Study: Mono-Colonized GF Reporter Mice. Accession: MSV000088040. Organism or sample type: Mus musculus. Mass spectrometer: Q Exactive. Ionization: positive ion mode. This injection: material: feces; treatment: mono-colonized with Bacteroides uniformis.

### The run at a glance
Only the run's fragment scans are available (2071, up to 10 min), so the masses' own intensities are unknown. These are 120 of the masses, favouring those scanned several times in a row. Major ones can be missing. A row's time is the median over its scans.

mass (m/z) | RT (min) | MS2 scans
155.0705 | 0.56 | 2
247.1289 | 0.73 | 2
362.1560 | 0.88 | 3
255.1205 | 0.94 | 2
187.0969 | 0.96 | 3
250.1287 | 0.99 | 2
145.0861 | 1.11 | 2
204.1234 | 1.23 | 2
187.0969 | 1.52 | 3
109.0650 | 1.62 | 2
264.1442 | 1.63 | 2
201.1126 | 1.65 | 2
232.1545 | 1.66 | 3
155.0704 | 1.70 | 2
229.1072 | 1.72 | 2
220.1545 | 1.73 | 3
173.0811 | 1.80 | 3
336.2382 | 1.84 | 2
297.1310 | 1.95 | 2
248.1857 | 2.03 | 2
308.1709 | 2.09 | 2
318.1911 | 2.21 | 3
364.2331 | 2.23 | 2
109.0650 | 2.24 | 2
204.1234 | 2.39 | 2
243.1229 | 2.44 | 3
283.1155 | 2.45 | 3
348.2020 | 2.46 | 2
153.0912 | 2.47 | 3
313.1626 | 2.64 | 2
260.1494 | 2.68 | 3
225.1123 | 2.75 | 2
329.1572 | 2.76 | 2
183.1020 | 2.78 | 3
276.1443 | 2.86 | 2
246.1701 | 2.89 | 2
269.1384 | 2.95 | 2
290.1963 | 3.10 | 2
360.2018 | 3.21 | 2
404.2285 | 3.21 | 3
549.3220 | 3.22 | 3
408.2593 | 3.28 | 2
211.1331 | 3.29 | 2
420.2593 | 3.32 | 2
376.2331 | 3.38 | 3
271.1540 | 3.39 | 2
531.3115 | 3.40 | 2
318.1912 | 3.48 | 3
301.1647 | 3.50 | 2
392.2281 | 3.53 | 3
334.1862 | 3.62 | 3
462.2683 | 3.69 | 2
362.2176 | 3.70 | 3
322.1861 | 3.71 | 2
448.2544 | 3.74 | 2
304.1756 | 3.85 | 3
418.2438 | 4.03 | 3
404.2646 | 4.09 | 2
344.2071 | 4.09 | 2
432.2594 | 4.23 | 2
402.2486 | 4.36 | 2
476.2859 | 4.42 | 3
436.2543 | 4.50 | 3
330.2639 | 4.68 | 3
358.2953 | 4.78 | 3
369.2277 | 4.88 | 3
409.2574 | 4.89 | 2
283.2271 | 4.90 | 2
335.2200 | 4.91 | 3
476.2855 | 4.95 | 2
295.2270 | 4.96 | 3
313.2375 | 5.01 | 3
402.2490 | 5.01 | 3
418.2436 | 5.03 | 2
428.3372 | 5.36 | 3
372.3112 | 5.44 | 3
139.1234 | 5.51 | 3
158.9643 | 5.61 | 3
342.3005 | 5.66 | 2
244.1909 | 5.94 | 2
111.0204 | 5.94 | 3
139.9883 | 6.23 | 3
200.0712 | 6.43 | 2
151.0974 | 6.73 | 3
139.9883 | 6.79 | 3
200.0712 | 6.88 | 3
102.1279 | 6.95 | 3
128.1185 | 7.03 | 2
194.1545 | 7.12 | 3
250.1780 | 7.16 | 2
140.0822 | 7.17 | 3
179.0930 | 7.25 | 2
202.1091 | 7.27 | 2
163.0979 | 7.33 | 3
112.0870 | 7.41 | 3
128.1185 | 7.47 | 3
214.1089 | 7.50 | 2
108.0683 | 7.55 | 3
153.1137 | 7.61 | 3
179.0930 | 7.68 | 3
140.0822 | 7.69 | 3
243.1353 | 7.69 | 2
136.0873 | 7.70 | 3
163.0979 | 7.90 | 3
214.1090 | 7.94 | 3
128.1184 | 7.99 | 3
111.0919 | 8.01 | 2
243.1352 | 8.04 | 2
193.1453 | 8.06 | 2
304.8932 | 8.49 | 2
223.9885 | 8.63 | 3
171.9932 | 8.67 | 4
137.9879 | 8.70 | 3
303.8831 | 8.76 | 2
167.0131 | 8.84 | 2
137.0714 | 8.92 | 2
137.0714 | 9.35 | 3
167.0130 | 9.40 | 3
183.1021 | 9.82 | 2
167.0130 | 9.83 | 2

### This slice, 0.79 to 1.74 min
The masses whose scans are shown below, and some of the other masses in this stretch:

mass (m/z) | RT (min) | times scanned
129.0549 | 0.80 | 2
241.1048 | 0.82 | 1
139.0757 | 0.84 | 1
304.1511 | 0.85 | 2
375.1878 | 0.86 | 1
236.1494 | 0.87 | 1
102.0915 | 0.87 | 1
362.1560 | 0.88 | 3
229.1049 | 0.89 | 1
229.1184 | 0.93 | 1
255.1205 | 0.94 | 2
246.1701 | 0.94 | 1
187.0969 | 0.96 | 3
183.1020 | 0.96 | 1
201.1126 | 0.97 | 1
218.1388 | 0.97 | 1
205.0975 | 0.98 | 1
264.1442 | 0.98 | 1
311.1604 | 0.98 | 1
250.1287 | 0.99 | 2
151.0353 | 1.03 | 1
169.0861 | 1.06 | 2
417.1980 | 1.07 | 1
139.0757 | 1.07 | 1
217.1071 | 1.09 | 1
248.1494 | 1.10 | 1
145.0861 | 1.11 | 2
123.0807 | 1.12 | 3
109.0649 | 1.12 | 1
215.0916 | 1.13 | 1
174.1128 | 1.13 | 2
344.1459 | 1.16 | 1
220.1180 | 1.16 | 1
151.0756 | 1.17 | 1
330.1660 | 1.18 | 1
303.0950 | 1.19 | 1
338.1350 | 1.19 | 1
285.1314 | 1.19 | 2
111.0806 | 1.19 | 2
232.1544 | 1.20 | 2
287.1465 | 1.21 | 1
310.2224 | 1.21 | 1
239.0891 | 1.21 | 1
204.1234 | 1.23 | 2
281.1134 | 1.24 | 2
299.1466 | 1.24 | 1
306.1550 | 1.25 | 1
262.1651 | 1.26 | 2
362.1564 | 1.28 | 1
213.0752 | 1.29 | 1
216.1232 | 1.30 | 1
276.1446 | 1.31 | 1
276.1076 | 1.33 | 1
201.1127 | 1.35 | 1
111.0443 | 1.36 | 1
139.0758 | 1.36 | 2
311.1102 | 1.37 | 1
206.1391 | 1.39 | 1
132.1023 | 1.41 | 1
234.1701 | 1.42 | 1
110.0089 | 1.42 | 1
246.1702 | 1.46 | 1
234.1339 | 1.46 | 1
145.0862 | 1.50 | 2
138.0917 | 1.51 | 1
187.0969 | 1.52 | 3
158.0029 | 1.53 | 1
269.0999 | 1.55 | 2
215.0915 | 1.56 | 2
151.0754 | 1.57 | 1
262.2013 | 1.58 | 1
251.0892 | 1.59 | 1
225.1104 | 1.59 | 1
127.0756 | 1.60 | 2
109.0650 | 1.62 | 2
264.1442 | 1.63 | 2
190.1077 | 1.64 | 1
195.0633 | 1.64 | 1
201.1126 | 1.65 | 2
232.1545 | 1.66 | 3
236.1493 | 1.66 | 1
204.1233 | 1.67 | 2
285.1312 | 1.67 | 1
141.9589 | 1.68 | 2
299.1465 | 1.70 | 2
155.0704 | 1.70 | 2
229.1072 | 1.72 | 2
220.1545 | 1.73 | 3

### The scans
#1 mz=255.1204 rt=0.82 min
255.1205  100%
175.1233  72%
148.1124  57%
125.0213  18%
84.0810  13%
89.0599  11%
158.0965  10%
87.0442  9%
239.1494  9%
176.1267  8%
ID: Fragments with one fitting formula: 158.0965 C11H12N+, 148.1124 C10H14N+, 89.0599 C4H9O2+, 87.0442 C4H7O2+, 84.0810 C5H10N+. Often a marker: 89.0599 (polyethylene glycol unit), 84.0810 (lysine or pipecolate immonium); isomers are possible.

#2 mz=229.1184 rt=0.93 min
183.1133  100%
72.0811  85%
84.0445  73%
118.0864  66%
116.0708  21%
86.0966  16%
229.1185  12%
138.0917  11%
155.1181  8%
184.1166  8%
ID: Composition C10H17N2O4+; not identified further. (p = 1.00). Likely class: Carboxylic acids and derivatives.
Annotated peaks: 72.0811 C4H10N+ loss of C6H7NO4; 84.0445 C4H6NO+ loss of C6H11NO3; 86.0966 C5H12N+ loss of C5H5NO4; 116.0708 C5H10NO2+ loss of C5H7NO2; 118.0864 C5H12NO2+ loss of C5H5NO2; 138.0917 C8H12NO+ loss of C2H5NO3; 155.1181 C8H15N2O+ loss of C2H2O3; 183.1133 C9H15N2O2+ loss of CH2O2; 229.1185 C10H17N2O4+ (precursor)
Structure candidates for C10H16N2O4 [M+H]+, most likely first: Pyroglutamylvaline, CC(C)C(NC(=O)C1CCC(=O)N1)C(=O)O: 29%; 3-(3,6-dioxo-5-propan-2-ylpiperazin-2-yl)propanoic acid, CC(C)C1NC(=O)C(CCC(=O)O)NC1=O: 7%; not listed: 64%

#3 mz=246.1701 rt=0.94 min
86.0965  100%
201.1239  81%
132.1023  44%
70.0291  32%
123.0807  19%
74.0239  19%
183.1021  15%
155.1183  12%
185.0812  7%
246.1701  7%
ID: Composition C12H24NO4+; not identified further. (p = 0.99). Likely class: Carboxylic acids and derivatives.
Annotated peaks: 70.0291 C3H4NO+ loss of C9H20O3; 74.0239 C2H4NO2+ loss of C10H20O2; 86.0965 C5H12N+ loss of C7H12O4; 132.1023 C6H14NO2+ loss of C6H10O2; 183.1021 C10H15O3+; 246.1701 C12H24NO4+ (precursor)

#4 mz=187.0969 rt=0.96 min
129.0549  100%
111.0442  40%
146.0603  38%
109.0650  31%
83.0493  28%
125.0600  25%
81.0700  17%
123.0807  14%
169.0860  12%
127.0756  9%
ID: Ion C9H15O4+, likely [M+H]+ of C9H14O4; structure open. (p = 0.92).
Annotated peaks: 81.0700 C6H9+ loss of C3H6O4; 83.0493 C5H7O+ loss of C4H8O3; 109.0650 C7H9O+ loss of C2H6O3; 111.0442 C6H7O2+ loss of C3H8O2; 125.0600 C7H9O2+ loss of C2H6O2; 127.0756 C7H11O2+ loss of C2H4O2; 129.0549 C6H9O3+ loss of C3H6O; 169.0860 C9H13O3+ loss of H2O

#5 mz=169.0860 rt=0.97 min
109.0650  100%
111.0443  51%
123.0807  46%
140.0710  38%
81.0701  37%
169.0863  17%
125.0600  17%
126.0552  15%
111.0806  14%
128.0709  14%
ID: Composition C9H13O3+; not identified further. (p = 1.00).
Annotated peaks: 81.0701 C6H9+ loss of C3H4O3; 109.0650 C7H9O+ loss of C2H4O2; 111.0443 C6H7O2+ loss of C3H6O; 111.0806 C7H11O+ loss of C2H2O2; 125.0600 C7H9O2+ loss of C2H4O; 169.0863 C9H13O3+ (precursor)

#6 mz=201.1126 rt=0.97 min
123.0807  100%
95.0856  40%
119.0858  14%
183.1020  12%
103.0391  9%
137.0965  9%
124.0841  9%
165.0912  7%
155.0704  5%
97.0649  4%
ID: Composition C10H17O4+; not identified further. (p = 0.99).
Annotated peaks: 95.0856 C7H11+ loss of C3H6O4; 97.0649 C6H9O+ loss of C4H8O3; 103.0391 C4H7O3+ loss of C6H10O; 119.0858 C9H11+; 155.0704 C8H11O3+ loss of C2H6O; 165.0912 C10H13O2+ loss of 2 H2O; 183.1020 C10H15O3+ loss of H2O

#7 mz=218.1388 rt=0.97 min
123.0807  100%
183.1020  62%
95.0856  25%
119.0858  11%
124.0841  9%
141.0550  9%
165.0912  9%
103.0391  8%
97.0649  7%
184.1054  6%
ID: Composition C10H20NO4+; not identified further. (p = 1.00).
Annotated peaks: 95.0856 C7H11+ loss of C3H9NO4; 97.0649 C6H9O+ loss of C4H11NO3; 103.0391 C4H7O3+ loss of C6H13NO; 119.0858 C9H11+; 141.0550 C7H9O3+; 165.0912 C10H13O2+ loss of 2 H2O + NH3; 183.1020 C10H15O3+ loss of H2O + NH3

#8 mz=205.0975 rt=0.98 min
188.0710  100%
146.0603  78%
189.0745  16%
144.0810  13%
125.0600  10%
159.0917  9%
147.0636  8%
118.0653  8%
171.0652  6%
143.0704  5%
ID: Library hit: Tryptophan; C11H12N2O2; [M+H]+; NC(Cc1c[nH]c2ccccc12)C(=O)O. Ambiguous: O=C(O)CNCc1c[nH]c2ccccc12 fits too. (Organoheterocyclic compounds > Indoles and derivatives).
Annotated peaks: 118.0653 C8H8N+ loss of C3H5NO2; 144.0810 C10H10N+ loss of CH3NO2; 146.0603 C9H8NO+ loss of C2H5NO; 159.0917 C10H11N2+ loss of CH2O2; 188.0710 C11H10NO2+ loss of NH3

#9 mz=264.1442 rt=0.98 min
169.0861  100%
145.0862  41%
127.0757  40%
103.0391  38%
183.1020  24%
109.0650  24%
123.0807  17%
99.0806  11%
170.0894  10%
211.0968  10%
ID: Composition C11H22NO6+; not identified further. (p = 0.99).
Annotated peaks: 99.0806 C6H11O+ loss of C5H11NO5; 103.0391 C4H7O3+ loss of C7H15NO3; 109.0650 C7H9O+; 127.0757 C7H11O2+ loss of C4H11NO4; 145.0862 C7H13O3+ loss of C4H9NO3; 169.0861 C9H13O3+; 183.1020 C10H15O3+; 211.0968 C11H15O4+ loss of 2 H2O + NH3

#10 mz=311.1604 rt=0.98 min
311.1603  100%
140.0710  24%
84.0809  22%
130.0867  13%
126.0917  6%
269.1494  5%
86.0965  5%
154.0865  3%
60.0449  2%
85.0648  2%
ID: Ion C15H23N2O5+, likely [M+H]+ of C15H22N2O5; structure open. (p = 0.98). Likely class: Carboxylic acids and derivatives.
Annotated peaks: 60.0449 C2H6NO+; 84.0809 C5H10N+; 85.0648 C5H9O+; 86.0965 C5H12N+; 126.0917 C7H12NO+ loss of C8H11NO4; 130.0867 C6H12NO2+ loss of C9H11NO3; 140.0710 C7H10NO2+ loss of C8H13NO3; 154.0865 C8H12NO2+ loss of C7H11NO3; 269.1494 C13H21N2O4+ loss of C2H2O; 311.1603 C15H23N2O5+ (precursor)
Structure candidates for C15H22N2O5 [M+H]+, most likely first: COc1cn(CCCCC(NC(C)=O)C(=O)O)c(C)cc1=O (in silico): 7%; CCc1c(O)c(=O)ccn1CCCCC(NC(C)=O)C(=O)O (in silico): 3%; not listed: 90%

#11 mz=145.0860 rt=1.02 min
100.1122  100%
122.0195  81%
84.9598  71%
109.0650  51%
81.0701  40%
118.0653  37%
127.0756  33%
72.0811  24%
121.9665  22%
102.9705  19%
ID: Ion C7H13O3+, likely [M+H]+ of C7H12O3; structure open. Some main peaks are unassigned, so the spectrum may be mixed.

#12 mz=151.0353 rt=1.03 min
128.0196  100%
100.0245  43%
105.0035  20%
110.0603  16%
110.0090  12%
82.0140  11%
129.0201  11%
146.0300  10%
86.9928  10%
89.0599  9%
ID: Reads as magnesium adduct ion (MgC5H7N2O2+). (p = 0.79)

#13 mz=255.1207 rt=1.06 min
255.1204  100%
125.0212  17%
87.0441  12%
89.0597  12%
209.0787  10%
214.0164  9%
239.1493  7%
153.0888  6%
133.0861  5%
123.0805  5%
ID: Losses from the precursor: C2H6O to 209.0787. Fragments with one fitting formula: 133.0861 C6H13O3+, 89.0597 C4H9O2+, 87.0441 C4H7O2+. Often a marker: 133.0861 (polyethylene glycol unit), 89.0597 (polyethylene glycol unit); isomers are possible.

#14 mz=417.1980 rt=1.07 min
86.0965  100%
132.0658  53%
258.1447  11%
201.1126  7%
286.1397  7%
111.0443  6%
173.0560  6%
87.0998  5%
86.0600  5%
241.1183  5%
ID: Ion C17H29N4O8+, likely [M+H]+ of C17H28N4O8; structure open. (p = 0.99). Likely class: Carboxylic acids and derivatives.
Annotated peaks: 86.0600 C4H8NO+; 86.0965 C5H12N+; 111.0443 C6H7O2+; 132.0658 C5H10NO3+; 173.0560 C6H9N2O4+; 201.1126 C10H17O4+; 241.1183 C11H17N2O4+ loss of C6H12N2O4; 258.1447 C11H20N3O4+ loss of C6H9NO4; 286.1397 C12H20N3O5+ loss of C5H9NO3
Structure candidates for C17H28N4O8 [M+H]+, most likely first: CCC(C)C(NC(=O)C(CC(=O)O)NC(=O)CN)C(=O)N1CC(O)CC1C(=O)O (in silico): 15%; CC(C)CC(NC(=O)C(CC(=O)O)NC(=O)CN)C(=O)N1CC(O)CC1C(=O)O (in silico): 4%; not listed: 81%

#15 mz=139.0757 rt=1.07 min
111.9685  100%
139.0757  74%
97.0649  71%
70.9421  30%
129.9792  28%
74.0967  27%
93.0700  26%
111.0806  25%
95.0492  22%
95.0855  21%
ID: Composition C8H11O2+; not identified further. This scan alone may not settle the call.

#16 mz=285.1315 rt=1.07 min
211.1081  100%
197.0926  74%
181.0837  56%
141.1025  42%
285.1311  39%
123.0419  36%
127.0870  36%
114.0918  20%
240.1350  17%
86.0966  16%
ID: Fragments with one fitting formula: 141.1025 C7H13N2O+, 127.0870 C6H11N2O+, 114.0918 C6H12NO+, 86.0966 C5H12N+. Often a marker: 86.0966 (leucine or isoleucine immonium); isomers are possible.

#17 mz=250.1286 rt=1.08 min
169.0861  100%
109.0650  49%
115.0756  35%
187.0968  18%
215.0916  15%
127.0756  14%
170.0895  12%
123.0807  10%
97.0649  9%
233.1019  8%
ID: Composition C10H20NO6+; not identified further. (p = 1.00).
Annotated peaks: 97.0649 C6H9O+ loss of C4H11NO5; 109.0650 C7H9O+; 115.0756 C6H11O2+ loss of C4H9NO4; 127.0756 C7H11O2+ loss of C3H9NO4; 169.0861 C9H13O3+; 187.0968 C9H15O4+ loss of CH5NO2; 215.0916 C10H15O5+ loss of H2O + NH3; 233.1019 C10H17O6+ loss of NH3

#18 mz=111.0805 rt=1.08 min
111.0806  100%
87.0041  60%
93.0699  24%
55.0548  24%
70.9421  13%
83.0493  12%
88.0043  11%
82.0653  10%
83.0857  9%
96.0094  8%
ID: Best ion formula, uncertain: C7H11O+.

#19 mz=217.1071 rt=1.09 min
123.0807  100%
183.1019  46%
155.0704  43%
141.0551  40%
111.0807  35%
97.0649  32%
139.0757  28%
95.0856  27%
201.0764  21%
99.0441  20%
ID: Composition C10H17O5+; not identified further. (p = 1.00).
Annotated peaks: 95.0856 C7H11+ loss of C3H6O5; 97.0649 C6H9O+ loss of C4H8O4; 99.0441 C5H7O2+ loss of C5H10O3; 111.0807 C7H11O+ loss of C3H6O4; 139.0757 C8H11O2+ loss of C2H6O3; 141.0551 C7H9O3+ loss of C3H8O2; 155.0704 C8H11O3+ loss of C2H6O2; 201.0764 C9H13O5+ loss of CH4

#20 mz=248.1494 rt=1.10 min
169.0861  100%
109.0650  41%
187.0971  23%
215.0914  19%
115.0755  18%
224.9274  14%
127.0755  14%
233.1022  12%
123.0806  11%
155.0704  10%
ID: Ion C11H22NO5+, likely [M+NH4]+ of C11H18O5; structure open. (p = 0.93).
Annotated peaks: 109.0650 C7H9O+; 115.0755 C6H11O2+ loss of C5H11NO3; 127.0755 C7H11O2+ loss of C4H11NO3; 155.0704 C8H11O3+; 169.0861 C9H13O3+; 187.0971 C9H15O4+ loss of C2H7NO

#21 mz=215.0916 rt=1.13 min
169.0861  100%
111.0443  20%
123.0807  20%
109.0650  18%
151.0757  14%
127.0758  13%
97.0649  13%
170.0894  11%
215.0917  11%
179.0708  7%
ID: Composition C10H15O5+; not identified further. (p = 0.99).
Annotated peaks: 97.0649 C6H9O+ loss of C4H6O4; 109.0650 C7H9O+ loss of C3H6O4; 111.0443 C6H7O2+ loss of C4H8O3; 127.0758 C7H11O2+ loss of C3H4O3; 151.0757 C9H11O2+ loss of CH2O2 + H2O; 169.0861 C9H13O3+ loss of CH2O2; 179.0708 C10H11O3+ loss of 2 H2O; 215.0917 C10H15O5+ (precursor)

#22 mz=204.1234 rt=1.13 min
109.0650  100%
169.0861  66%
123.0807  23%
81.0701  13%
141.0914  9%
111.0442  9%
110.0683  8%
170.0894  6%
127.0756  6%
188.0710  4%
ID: Composition C9H18NO4+; not identified further. (p = 1.00). Likely class: Lactones.
Annotated peaks: 81.0701 C6H9+ loss of C3H9NO4; 109.0650 C7H9O+; 111.0442 C6H7O2+; 127.0756 C7H11O2+ loss of C2H7NO2; 141.0914 C8H13O2+ loss of CH5NO2; 169.0861 C9H13O3+ loss of H2O + NH3

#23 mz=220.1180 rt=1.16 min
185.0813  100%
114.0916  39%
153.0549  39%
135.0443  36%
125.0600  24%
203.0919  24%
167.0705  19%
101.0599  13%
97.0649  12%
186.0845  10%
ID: Composition C9H18NO5+; not identified further. (p = 1.00).
Annotated peaks: 97.0649 C6H9O+ loss of C3H9NO4; 101.0599 C5H9O2+ loss of C4H9NO3; 125.0600 C7H9O2+; 135.0443 C8H7O2+; 153.0549 C8H9O3+; 167.0705 C9H11O3+ loss of 2 H2O + NH3; 185.0813 C9H13O4+ loss of H2O + NH3; 203.0919 C9H15O5+ loss of NH3

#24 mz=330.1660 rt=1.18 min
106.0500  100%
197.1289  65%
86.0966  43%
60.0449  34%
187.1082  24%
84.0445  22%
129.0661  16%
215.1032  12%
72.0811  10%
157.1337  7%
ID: Composition C14H24N3O6+; not identified further. (p = 0.97).
Annotated peaks: 60.0449 C2H6NO+; 72.0811 C4H10N+; 84.0445 C4H6NO+; 86.0966 C5H12N+; 106.0500 C3H8NO3+; 129.0661 C5H9N2O2+; 157.1337 C8H17N2O+ loss of C6H7NO5; 187.1082 C8H15N2O3+ loss of C6H9NO3; 197.1289 C10H17N2O2+ loss of C4H7NO4; 215.1032 C9H15N2O4+ loss of C5H9NO2

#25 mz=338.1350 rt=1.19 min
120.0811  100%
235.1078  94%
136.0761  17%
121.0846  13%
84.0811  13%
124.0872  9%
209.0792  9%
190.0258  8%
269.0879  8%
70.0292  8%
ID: Ion C15H20N3O6+, likely [M+H]+ of C15H19N3O6; structure open. (p = 0.97).
Annotated peaks: 70.0292 C3H4NO+; 84.0811 C5H10N+; 120.0811 C8H10N+; 124.0872 C6H10N3+; 136.0761 C8H10NO+; 235.1078 C12H15N2O3+ loss of C3H5NO3
Structure candidates for C15H19N3O6 [M+H]+, most likely first: Asp-Phe-Gly, NC(CC(=O)O)C(=O)NC(Cc1ccccc1)C(=O)NCC(=O)O: 47%; NC(CC(=O)NC(Cc1ccccc1)C(=O)NCC(=O)O)C(=O)O (in silico): 3%; not listed: 50%

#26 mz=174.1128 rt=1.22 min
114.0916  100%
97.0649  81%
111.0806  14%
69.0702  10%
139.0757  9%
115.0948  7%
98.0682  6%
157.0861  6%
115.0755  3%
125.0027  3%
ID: Composition C8H16NO3+; not identified further. (p = 1.00).
Annotated peaks: 69.0702 C5H9+ loss of C3H7NO3; 97.0649 C6H9O+ loss of C2H7NO2; 111.0806 C7H11O+ loss of CH5NO2; 114.0916 C6H12NO+ loss of C2H4O2; 139.0757 C8H11O2+ loss of H2O + NH3; 157.0861 C8H13O3+ loss of NH3

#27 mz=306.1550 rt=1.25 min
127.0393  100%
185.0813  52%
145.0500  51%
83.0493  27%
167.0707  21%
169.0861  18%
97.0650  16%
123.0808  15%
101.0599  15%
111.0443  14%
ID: Ion C13H24NO7+, likely [M+NH4]+ of C13H20O7; structure open. (p = 0.91).
Annotated peaks: 83.0493 C5H7O+; 97.0650 C6H9O+; 101.0599 C5H9O2+; 111.0443 C6H7O2+ loss of C7H17NO5; 127.0393 C6H7O3+ loss of C7H17NO4; 145.0500 C6H9O4+ loss of C7H15NO3; 167.0707 C9H11O3+; 169.0861 C9H13O3+ loss of C4H11NO4; 185.0813 C9H13O4+ loss of C4H11NO3

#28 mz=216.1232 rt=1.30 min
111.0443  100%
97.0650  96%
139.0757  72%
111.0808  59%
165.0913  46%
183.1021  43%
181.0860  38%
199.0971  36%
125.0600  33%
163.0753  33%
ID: Composition C10H18NO4+; not identified further. (p = 1.00).
Annotated peaks: 97.0650 C6H9O+ loss of C4H9NO3; 111.0443 C6H7O2+ loss of C4H11NO2; 111.0808 C7H11O+ loss of C3H7NO3; 125.0600 C7H9O2+ loss of C3H9NO2; 139.0757 C8H11O2+ loss of C2H7NO2; 163.0753 C10H11O2+ loss of 2 H2O + NH3; 181.0860 C10H13O3+ loss of H2O + NH3; 199.0971 C10H15O4+ loss of NH3

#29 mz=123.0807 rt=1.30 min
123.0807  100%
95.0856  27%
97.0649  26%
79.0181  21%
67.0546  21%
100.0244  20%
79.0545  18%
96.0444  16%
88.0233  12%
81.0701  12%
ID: Composition C8H11O+; not identified further. (p = 1.00).
Annotated peaks: 67.0546 C5H7+ loss of C3H4O; 79.0181 C5H3O+ loss of C3H8; 79.0545 C6H7+ loss of C2H4O; 81.0701 C6H9+ loss of C2H2O; 95.0856 C7H11+ loss of CO; 97.0649 C6H9O+ loss of C2H2

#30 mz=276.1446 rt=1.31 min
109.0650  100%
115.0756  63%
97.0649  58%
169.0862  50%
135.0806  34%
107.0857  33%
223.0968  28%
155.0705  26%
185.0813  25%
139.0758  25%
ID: Composition C12H22NO6+; not identified further. (p = 0.98).
Annotated peaks: 97.0649 C6H9O+ loss of C6H13NO5; 107.0857 C8H11+ loss of C4H11NO6; 109.0650 C7H9O+ loss of C5H13NO5; 115.0756 C6H11O2+ loss of C6H11NO4; 135.0806 C9H11O+; 139.0758 C8H11O2+ loss of C4H11NO4; 155.0705 C8H11O3+ loss of C4H11NO3; 169.0862 C9H13O3+ loss of C3H9NO3; 185.0813 C9H13O4+ loss of C3H9NO2; 223.0968 C12H15O4+ loss of 2 H2O + NH3

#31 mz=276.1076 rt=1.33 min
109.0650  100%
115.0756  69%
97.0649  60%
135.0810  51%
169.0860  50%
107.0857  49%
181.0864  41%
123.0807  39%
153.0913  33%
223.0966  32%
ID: Composition C11H18NO7+; not identified further. (p = 0.99).
Annotated peaks: 97.0649 C6H9O+ loss of C5H9NO6; 107.0857 C8H11+ loss of C3H7NO7; 109.0650 C7H9O+ loss of C4H9NO6; 115.0756 C6H11O2+ loss of C5H7NO5; 135.0810 C9H11O+ loss of C2H7NO6; 153.0913 C9H13O2+ loss of C2H5NO5; 169.0860 C9H13O3+ loss of C2H5NO4; 181.0864 C10H13O3+ loss of CH5NO4

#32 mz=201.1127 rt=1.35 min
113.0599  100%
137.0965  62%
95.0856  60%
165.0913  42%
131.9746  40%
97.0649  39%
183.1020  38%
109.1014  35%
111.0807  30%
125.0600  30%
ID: Composition C10H17O4+; not identified further. (p = 1.00).
Annotated peaks: 95.0856 C7H11+ loss of C3H6O4; 97.0649 C6H9O+ loss of C4H8O3; 109.1014 C8H13+ loss of C2H4O4; 111.0807 C7H11O+ loss of C3H6O3; 113.0599 C6H9O2+ loss of C4H8O2; 125.0600 C7H9O2+ loss of C3H8O2; 165.0913 C10H13O2+ loss of 2 H2O; 183.1020 C10H15O3+ loss of H2O

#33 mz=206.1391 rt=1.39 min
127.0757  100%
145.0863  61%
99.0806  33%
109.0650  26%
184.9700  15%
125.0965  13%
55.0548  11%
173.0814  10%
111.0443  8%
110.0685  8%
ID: Ion C9H20NO4+, likely [M+NH4]+ of C9H16O4; structure open. (p = 0.94).
Annotated peaks: 55.0548 C4H7+ loss of C5H13NO4; 99.0806 C6H11O+ loss of C3H9NO3; 109.0650 C7H9O+; 111.0443 C6H7O2+; 125.0965 C8H13O+; 127.0757 C7H11O2+; 145.0863 C7H13O3+ loss of C2H7NO

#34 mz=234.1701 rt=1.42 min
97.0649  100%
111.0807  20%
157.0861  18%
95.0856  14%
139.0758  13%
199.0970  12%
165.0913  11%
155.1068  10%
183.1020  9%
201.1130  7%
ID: Ion C11H24NO4+, likely [M+NH4]+ of C11H20O4; structure open. (p = 0.96).
Annotated peaks: 95.0856 C7H11+; 97.0649 C6H9O+; 111.0807 C7H11O+; 139.0758 C8H11O2+; 155.1068 C9H15O2+; 157.0861 C8H13O3+

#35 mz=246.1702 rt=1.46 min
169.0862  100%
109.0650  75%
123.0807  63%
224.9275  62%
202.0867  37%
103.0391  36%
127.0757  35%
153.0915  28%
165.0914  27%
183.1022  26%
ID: Ion C12H24NO4+, likely [M+NH4]+ of C12H20O4; structure open. (p = 0.91).
Annotated peaks: 103.0391 C4H7O3+ loss of C8H17NO; 109.0650 C7H9O+; 127.0757 C7H11O2+ loss of C5H13NO2; 153.0915 C9H13O2+; 165.0914 C10H13O2+; 169.0862 C9H13O3+; 183.1022 C10H15O3+

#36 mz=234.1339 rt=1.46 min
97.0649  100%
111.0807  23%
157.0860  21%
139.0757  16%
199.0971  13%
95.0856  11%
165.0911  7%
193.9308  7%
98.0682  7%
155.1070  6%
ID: Composition C10H20NO5+; not identified further. (p = 1.00).
Annotated peaks: 95.0856 C7H11+ loss of C3H9NO5; 97.0649 C6H9O+ loss of C4H11NO4; 111.0807 C7H11O+ loss of C3H9NO4; 139.0757 C8H11O2+; 155.1070 C9H15O2+ loss of CH5NO3; 157.0860 C8H13O3+ loss of C2H7NO2; 199.0971 C10H15O4+ loss of H2O + NH3

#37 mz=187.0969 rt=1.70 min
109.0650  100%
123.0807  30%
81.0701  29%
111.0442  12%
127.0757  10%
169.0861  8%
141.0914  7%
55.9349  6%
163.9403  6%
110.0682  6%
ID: Ion C9H15O4+, likely [M+H]+ of C9H14O4; structure open. (p = 0.94).
Annotated peaks: 81.0701 C6H9+ loss of C3H6O4; 109.0650 C7H9O+ loss of C2H6O3; 111.0442 C6H7O2+ loss of C3H8O2; 127.0757 C7H11O2+ loss of C2H4O2; 141.0914 C8H13O2+ loss of CH2O2; 169.0861 C9H13O3+ loss of H2O

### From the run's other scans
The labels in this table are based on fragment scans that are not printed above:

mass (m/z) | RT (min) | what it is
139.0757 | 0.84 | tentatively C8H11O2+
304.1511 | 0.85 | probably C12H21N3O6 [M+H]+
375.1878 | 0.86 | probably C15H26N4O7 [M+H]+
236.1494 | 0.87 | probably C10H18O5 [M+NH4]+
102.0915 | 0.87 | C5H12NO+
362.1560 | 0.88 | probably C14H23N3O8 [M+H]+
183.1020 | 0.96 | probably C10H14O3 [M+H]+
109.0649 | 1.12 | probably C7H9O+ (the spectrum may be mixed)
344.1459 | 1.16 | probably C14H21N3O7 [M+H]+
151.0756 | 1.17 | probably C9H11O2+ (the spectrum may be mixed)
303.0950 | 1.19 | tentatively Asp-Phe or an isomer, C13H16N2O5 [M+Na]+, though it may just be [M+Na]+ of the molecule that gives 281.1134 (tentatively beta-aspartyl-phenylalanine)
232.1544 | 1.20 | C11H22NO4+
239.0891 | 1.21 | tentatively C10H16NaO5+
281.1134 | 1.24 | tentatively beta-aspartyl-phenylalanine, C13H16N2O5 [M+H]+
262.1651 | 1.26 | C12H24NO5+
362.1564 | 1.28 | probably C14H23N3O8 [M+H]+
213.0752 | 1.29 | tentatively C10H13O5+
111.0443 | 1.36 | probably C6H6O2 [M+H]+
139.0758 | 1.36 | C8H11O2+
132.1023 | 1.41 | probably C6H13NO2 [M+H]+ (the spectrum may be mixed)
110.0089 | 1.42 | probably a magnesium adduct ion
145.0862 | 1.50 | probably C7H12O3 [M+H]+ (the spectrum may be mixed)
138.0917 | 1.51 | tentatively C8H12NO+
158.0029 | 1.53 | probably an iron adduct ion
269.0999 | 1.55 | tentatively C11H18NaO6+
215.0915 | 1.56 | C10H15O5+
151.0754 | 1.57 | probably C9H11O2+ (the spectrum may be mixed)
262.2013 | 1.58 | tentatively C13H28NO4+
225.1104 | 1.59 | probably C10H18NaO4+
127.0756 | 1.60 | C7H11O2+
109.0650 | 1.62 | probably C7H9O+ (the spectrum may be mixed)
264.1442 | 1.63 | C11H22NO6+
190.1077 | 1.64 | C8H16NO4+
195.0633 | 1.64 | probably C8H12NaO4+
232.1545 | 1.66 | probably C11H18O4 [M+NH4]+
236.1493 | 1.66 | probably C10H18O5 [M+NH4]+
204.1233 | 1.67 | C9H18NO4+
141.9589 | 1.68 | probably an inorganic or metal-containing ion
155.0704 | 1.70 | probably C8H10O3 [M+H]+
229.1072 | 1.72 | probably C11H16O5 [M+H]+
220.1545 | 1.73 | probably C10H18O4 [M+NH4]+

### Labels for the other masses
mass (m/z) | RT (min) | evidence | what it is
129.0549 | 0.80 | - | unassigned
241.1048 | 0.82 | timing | probably [M+Na]+ of the molecule that gives 236.1494 (C10H18O5)
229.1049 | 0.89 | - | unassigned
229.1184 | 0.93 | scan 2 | C10H17N2O4+
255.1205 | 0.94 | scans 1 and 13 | unassigned
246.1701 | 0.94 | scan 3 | C12H24NO4+
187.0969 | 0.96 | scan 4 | probably C9H14O4 [M+H]+
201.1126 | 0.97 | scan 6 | C10H17O4+
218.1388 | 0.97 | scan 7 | C10H20NO4+
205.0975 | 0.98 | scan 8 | putatively Tryptophan or an isomer, C11H12N2O2 [M+H]+
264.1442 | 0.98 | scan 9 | C11H22NO6+
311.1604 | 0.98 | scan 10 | probably C15H22N2O5 [M+H]+
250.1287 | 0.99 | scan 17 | C10H20NO6+
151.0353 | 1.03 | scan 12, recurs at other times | probably a magnesium adduct ion (perhaps background, or a peak's tail)
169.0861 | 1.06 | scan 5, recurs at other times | C9H13O3+ (perhaps background, or a peak's tail)
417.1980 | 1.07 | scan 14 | probably C17H28N4O8 [M+H]+
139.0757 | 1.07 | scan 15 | probably C8H11O2+
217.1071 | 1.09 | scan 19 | C10H17O5+
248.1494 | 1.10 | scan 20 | probably C11H18O5 [M+NH4]+
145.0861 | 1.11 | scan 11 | probably C7H12O3 [M+H]+ (the spectrum may be mixed)
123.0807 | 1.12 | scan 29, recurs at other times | C8H11O+ (perhaps background, or a peak's tail)
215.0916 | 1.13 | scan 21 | C10H15O5+
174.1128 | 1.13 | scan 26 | C8H16NO3+
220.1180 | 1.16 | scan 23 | C9H18NO5+
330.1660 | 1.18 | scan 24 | C14H24N3O6+
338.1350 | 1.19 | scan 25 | probably C15H19N3O6 [M+H]+
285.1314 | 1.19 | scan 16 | unassigned
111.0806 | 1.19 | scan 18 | tentatively C7H11O+
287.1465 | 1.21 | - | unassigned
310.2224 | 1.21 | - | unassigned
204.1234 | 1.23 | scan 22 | C9H18NO4+
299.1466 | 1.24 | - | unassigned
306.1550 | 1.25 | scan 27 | probably C13H20O7 [M+NH4]+
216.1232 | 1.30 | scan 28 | C10H18NO4+
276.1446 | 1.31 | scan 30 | C12H22NO6+
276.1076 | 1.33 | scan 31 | C11H18NO7+
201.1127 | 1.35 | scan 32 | C10H17O4+
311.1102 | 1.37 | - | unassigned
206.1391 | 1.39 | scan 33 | probably C9H16O4 [M+NH4]+
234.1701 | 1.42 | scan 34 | probably C11H20O4 [M+NH4]+
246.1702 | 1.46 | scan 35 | probably C12H20O4 [M+NH4]+
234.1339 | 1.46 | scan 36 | C10H20NO5+
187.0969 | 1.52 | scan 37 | probably C9H14O4 [M+H]+
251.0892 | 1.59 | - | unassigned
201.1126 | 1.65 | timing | probably [M+H-H2O]+ of the molecule that gives 236.1493 (C10H18O5)
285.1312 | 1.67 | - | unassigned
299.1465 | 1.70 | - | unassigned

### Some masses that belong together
- At 0.87 min, 2 masses probably come from one molecule, C10H18O5: 236.1494 [M+NH4]+ and 241.1048 [M+Na]+.
- At 1.66 min, 2 masses probably come from one molecule, C10H18O5: 236.1493 [M+NH4]+ and 201.1126 [M+H-H2O]+.